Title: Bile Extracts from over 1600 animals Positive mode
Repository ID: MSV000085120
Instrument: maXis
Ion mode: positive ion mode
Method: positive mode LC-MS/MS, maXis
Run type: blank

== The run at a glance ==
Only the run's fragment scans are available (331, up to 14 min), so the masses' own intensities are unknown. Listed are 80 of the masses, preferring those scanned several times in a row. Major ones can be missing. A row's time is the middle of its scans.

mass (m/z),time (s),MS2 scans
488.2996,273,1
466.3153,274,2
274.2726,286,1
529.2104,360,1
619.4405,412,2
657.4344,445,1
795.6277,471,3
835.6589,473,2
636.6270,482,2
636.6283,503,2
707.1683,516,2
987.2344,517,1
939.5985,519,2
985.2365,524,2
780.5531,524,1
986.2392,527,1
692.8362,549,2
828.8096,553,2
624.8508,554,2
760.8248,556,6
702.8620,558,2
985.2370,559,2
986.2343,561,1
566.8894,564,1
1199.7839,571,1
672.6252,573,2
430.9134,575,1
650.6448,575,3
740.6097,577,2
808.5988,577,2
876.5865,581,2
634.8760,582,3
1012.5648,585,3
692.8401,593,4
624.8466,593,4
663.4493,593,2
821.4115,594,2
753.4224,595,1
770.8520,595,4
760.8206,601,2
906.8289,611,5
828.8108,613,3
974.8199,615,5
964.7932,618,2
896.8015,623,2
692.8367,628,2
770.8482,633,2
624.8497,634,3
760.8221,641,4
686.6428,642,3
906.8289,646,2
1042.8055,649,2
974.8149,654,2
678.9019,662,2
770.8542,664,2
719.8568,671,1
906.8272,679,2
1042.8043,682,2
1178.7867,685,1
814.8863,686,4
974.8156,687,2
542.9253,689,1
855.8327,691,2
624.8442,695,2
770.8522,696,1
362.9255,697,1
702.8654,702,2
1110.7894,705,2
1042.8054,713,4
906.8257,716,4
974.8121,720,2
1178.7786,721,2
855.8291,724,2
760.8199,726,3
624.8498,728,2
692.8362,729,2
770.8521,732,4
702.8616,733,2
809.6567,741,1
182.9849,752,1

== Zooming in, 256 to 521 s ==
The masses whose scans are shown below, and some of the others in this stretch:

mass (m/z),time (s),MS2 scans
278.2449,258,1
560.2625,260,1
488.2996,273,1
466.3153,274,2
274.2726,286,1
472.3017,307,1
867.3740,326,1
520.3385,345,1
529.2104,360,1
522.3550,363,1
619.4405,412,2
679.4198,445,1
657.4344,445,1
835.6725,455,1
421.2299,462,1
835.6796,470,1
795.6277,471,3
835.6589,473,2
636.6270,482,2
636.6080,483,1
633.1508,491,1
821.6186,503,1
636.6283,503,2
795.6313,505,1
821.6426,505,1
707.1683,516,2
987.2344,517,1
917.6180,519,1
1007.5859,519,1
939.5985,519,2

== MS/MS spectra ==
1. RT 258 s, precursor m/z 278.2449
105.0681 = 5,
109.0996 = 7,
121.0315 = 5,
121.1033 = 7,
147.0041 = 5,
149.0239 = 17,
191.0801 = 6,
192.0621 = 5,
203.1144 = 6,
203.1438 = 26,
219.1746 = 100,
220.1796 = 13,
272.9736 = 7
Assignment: Candidate ion formulas, none certain: C18H32NO+, score 0.14.

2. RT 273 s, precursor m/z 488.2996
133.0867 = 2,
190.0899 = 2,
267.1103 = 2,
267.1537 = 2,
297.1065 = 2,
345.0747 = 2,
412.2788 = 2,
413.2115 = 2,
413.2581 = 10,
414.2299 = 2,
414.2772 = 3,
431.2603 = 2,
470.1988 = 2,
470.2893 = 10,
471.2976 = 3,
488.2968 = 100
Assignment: The ion is C26H43NNaO6+. Likely class: Steroids and steroid derivatives. A better scan would help confirm this.
Fragment ions:
- 267.1537 C13H24NaO4+
- 470.2893 C26H41NNaO5+ loss of H2O
- 488.2968 C26H43NNaO6+ precursor

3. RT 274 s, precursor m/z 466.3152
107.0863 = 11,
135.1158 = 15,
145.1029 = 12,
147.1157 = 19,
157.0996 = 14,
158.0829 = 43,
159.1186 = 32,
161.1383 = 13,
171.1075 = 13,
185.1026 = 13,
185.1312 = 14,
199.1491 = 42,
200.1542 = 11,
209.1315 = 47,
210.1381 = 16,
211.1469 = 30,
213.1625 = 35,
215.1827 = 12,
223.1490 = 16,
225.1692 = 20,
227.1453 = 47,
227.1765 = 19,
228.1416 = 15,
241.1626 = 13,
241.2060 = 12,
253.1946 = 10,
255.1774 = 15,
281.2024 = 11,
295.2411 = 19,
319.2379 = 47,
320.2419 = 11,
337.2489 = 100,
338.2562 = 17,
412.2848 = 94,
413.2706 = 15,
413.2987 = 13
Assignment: [M+H]+ of C26H43NO6, probably glycocholic acid, CC(CCC(=O)NCC(=O)O)C1CCC2C3C(O)CC4CC(O)CCC4(C)C3CC(O)C12C. Likely class: Steroids and steroid derivatives.
Candidates for C26H43NO6 [M+H]+, with the chance of each:
- glycocholic acid, CC(CCC(=O)NCC(=O)O)C1CCC2C3C(O)CC4CC(O)CCC4(C)C3CC(O)C12C, p=85%
- none of these, p=15%
Fragment ions:
- 107.0863 C8H11+
- 135.1158 C10H15+
- 147.1157 C11H15+
- 157.0996 C12H13+
- 185.1312 C14H17+
- 199.1491 C15H19+
- 209.1315 C16H17+
- 211.1469 C16H19+
- 213.1625 C16H21+
- 223.1490 C17H19+
- 253.1946 C19H25+
- 337.2489 C24H33O+
- 338.2562 C16H36NO6+
- 412.2848 C26H38NO3+ loss of 3 H2O
- 413.2706 C26H37O4+ loss of 2 H2O + NH3

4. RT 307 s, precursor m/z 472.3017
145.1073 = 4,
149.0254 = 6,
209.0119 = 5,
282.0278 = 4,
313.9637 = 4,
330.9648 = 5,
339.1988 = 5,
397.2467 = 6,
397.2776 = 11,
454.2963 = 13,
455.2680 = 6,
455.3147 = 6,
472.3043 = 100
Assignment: The ion is C26H43NNaO5+. A better scan would help confirm this.

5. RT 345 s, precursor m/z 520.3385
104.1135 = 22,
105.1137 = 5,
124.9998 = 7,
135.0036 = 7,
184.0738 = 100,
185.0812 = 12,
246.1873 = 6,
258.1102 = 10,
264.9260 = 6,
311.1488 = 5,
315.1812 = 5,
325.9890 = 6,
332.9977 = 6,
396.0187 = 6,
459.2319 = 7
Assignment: C26H51NO7P+; most likely C26H50NO7P as [M+H]+. No structure assigned.
Fragment ions:
- 124.9998 C2H6O4P+
- 185.0812 C9H13O4+

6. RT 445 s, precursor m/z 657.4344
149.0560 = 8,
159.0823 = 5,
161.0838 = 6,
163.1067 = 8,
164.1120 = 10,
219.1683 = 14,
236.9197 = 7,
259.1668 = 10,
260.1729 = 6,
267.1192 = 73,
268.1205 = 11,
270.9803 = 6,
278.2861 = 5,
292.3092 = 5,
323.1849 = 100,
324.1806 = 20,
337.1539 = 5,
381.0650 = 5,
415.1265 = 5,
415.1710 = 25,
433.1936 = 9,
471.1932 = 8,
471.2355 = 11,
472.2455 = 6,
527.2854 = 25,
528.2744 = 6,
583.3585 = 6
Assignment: C39H61O8+; most likely C39H60O8 as [M+H]+. No structure assigned. This ion alone may not settle the call.
Fragment ions:
- 259.1668 C17H23O2+
- 323.1849 C18H27O5+
- 415.1710 C23H27O7+
- 471.2355 C27H35O7+
- 583.3585 C35H51O7+ loss of C4H10O

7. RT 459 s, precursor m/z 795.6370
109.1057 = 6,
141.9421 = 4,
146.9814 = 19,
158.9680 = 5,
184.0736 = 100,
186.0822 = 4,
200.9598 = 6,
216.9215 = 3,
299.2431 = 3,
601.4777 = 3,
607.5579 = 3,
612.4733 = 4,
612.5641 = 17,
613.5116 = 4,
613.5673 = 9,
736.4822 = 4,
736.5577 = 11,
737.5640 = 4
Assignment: Best ion formula, uncertain: C44H89N2NaO6P+.
Fragment ions:
- 736.5577 C41H80NNaO6P+ loss of C3H9N

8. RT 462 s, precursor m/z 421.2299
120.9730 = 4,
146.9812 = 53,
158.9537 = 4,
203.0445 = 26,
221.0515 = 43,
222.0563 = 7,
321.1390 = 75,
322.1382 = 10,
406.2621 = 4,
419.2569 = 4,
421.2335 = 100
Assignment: C18H39NaO7P+; most likely C18H39O7P as [M+Na]+. No structure assigned.

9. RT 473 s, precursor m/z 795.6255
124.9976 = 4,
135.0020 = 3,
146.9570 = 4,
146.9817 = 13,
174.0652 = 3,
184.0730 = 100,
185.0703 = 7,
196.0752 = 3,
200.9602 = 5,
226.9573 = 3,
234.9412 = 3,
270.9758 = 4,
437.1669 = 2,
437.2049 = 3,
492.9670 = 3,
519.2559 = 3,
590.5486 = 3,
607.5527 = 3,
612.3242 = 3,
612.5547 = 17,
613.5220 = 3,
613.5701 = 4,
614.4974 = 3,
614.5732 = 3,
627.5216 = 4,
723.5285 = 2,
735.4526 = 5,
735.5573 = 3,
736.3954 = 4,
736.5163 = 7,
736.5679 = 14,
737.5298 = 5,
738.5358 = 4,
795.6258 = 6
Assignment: Best ion formula, uncertain: C44H89N2NaO6P+. A better scan would help confirm this.
Fragment ions:
- 124.9976 C4HN2O3+
- 146.9817 C2H5NaO4P+
- 795.6258 C44H89N2NaO6P+ precursor

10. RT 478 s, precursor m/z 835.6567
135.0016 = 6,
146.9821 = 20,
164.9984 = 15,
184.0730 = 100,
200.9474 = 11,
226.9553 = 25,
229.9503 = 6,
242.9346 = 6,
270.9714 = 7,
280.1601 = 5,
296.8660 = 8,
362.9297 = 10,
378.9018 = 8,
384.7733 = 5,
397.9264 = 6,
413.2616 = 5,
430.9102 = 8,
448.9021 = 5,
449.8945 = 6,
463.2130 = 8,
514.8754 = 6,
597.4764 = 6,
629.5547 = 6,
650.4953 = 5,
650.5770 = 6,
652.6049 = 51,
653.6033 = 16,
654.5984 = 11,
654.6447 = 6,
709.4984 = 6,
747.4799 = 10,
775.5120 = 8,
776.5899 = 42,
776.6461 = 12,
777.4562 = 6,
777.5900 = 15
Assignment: Best ion formula, uncertain: C47H93N2NaO6P+. A better scan would help confirm this.
Fragment ions:
- 146.9821 C2H5NaO4P+
- 776.5899 C44H84NNaO6P+ loss of C3H9N
- 777.5900 C43H83N2NaO6P+ loss of C4H10

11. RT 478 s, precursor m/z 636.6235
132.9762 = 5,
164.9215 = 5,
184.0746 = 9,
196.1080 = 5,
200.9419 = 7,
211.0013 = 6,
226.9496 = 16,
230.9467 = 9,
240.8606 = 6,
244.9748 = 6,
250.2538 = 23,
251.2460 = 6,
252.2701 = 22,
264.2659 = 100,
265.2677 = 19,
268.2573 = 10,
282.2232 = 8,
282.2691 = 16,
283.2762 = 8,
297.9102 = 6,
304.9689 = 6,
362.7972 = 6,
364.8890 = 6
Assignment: Likely the lipid Cer 41:1;O2 (C41H81NO3, [M+H]+).
Fragment ions:
- 250.2538 C17H32N+
- 252.2701 C17H34N+
- 264.2659 C18H34N+

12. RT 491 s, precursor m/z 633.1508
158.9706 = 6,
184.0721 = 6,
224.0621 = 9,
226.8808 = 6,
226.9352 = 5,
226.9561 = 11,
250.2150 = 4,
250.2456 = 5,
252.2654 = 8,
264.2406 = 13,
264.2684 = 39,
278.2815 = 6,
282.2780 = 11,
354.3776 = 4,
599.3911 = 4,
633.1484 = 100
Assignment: Reads as siloxane background ion. A better scan would help confirm this.

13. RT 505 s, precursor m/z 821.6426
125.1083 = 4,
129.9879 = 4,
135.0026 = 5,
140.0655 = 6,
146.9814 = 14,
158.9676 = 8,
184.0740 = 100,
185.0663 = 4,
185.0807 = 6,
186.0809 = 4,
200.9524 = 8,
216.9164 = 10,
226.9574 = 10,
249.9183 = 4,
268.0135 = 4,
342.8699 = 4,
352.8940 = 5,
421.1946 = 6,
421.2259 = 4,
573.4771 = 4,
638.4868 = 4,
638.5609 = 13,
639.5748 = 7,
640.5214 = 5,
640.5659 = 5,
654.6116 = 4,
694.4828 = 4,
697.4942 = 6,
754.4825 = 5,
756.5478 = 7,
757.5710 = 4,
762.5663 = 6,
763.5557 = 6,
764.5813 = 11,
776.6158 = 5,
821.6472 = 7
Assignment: Best ion formula, uncertain: C46H91N2NaO6P+. A better scan would help confirm this.
Fragment ions:
- 640.5659 C40H75NNaO3+
- 821.6472 C46H91N2NaO6P+ precursor

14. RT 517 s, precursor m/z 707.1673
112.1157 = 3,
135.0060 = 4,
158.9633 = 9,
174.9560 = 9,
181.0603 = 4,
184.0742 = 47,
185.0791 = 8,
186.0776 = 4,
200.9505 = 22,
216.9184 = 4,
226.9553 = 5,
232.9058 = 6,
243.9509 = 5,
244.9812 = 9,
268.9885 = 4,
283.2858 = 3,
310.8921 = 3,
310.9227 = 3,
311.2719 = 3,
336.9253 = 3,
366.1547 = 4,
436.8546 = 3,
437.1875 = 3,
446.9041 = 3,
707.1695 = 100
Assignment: Reads as siloxane background ion. A better scan would help confirm this.

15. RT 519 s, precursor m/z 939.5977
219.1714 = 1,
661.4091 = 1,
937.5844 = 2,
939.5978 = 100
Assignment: Best ion formula, uncertain: C51H88O13P+. A better scan would help confirm this.

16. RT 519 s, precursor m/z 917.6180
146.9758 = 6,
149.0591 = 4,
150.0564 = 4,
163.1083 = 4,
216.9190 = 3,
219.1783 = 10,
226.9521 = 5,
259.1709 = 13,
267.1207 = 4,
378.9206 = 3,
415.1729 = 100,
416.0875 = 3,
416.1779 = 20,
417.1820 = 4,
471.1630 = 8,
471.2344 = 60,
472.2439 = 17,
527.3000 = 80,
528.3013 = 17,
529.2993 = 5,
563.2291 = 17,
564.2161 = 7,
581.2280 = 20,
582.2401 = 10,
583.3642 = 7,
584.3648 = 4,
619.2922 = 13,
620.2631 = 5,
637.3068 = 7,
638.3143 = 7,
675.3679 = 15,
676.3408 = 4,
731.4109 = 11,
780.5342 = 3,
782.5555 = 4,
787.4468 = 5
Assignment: Tentatively CC(C)(C)c1cc(CCC(=O)OCC(CO)(COC(=O)CCc2cc(C(C)(C)C)c(O)c(C(C)(C)C)c2)COC(=O)CCc2cc(C(C)(C)C)c(O)c(C(C)(C)C)c2)cc(C(C)(C)C)c1O (C56H84O10, [M+H]+).
Candidates for C56H84O10 [M+H]+, with the chance of each:
- CC(C)(C)c1cc(CCC(=O)OCC(CO)(COC(=O)CCc2cc(C(C)(C)C)c(O)c(C(C)(C)C)c2)COC(=O)CCc2cc(C(C)(C)C)c(O)c(C(C)(C)C)c2)cc(C(C)(C)C)c1O, p=70%
- none of these, p=30%
Fragment ions:
- 149.0591 C9H9O2+
- 259.1709 C17H23O2+
- 415.1729 C23H27O7+
- 471.1630 C25H27O9+
- 527.3000 C31H43O7+
- 529.2993 C27H45O10+
- 563.2291 C32H35O9+
- 583.3642 C35H51O7+
- 619.2922 C36H43O9+
- 731.4109 C44H59O9+

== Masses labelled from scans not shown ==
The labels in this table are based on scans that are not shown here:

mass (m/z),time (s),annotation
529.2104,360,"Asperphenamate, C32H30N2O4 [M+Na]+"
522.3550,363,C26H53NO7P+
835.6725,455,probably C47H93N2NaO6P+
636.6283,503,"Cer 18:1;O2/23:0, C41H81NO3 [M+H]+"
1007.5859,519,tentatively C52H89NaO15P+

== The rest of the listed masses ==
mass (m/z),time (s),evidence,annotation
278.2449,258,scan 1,unknown
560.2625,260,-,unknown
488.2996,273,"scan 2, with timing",probably [M+Na]+ of the molecule that gives 466.3153 (likely glycocholic acid)
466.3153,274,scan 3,"likely glycocholic acid, C26H43NO6 [M+H]+"
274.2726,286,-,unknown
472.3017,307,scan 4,probably C26H43NNaO5+
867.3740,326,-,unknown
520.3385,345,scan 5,probably C26H50NO7P [M+H]+
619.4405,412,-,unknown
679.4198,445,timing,probably [M+Na]+ of the molecule that gives 657.4344 (C39H60O8)
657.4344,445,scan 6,probably C39H60O8 [M+H]+
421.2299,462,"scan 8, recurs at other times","probably C18H39O7P [M+Na]+ (perhaps background, or a peak's tail)"
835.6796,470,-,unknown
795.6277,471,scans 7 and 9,tentatively C44H89N2NaO6P+
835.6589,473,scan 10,tentatively C47H93N2NaO6P+
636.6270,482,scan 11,"likely Cer 41:1;O2, C41H81NO3 [M+H]+"
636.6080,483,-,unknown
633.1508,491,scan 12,probably a siloxane background ion
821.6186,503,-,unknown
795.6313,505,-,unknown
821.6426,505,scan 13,tentatively C46H91N2NaO6P+
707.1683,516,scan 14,probably a siloxane background ion
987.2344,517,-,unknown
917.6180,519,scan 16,"tentatively CC(C)(C)c1cc(CCC(=O)OCC(CO)(COC(=O)CCc2cc(C(C)(C)C)c(O)c(C(C)(C)C)c2)COC(=O)CCc2cc(C(C)(C)C)c(O)c(C(C)(C)C)c2)cc(C(C)(C)C)c1O, C56H84O10 [M+H]+, usually a lab contaminant"
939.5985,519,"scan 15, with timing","tentatively C51H88O13P+, though it may just be [M+Na]+ of the molecule that gives 917.6180 (C56H84O10), usually a lab contaminant"

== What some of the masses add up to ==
- At 274 s, 2 masses probably come from one molecule, likely glycocholic acid (C26H43NO6): 466.3153 [M+H]+ and 488.2996 [M+Na]+.
- At 445 s, 2 masses probably come from one molecule, C39H60O8: 657.4344 [M+H]+ and 679.4198 [M+Na]+.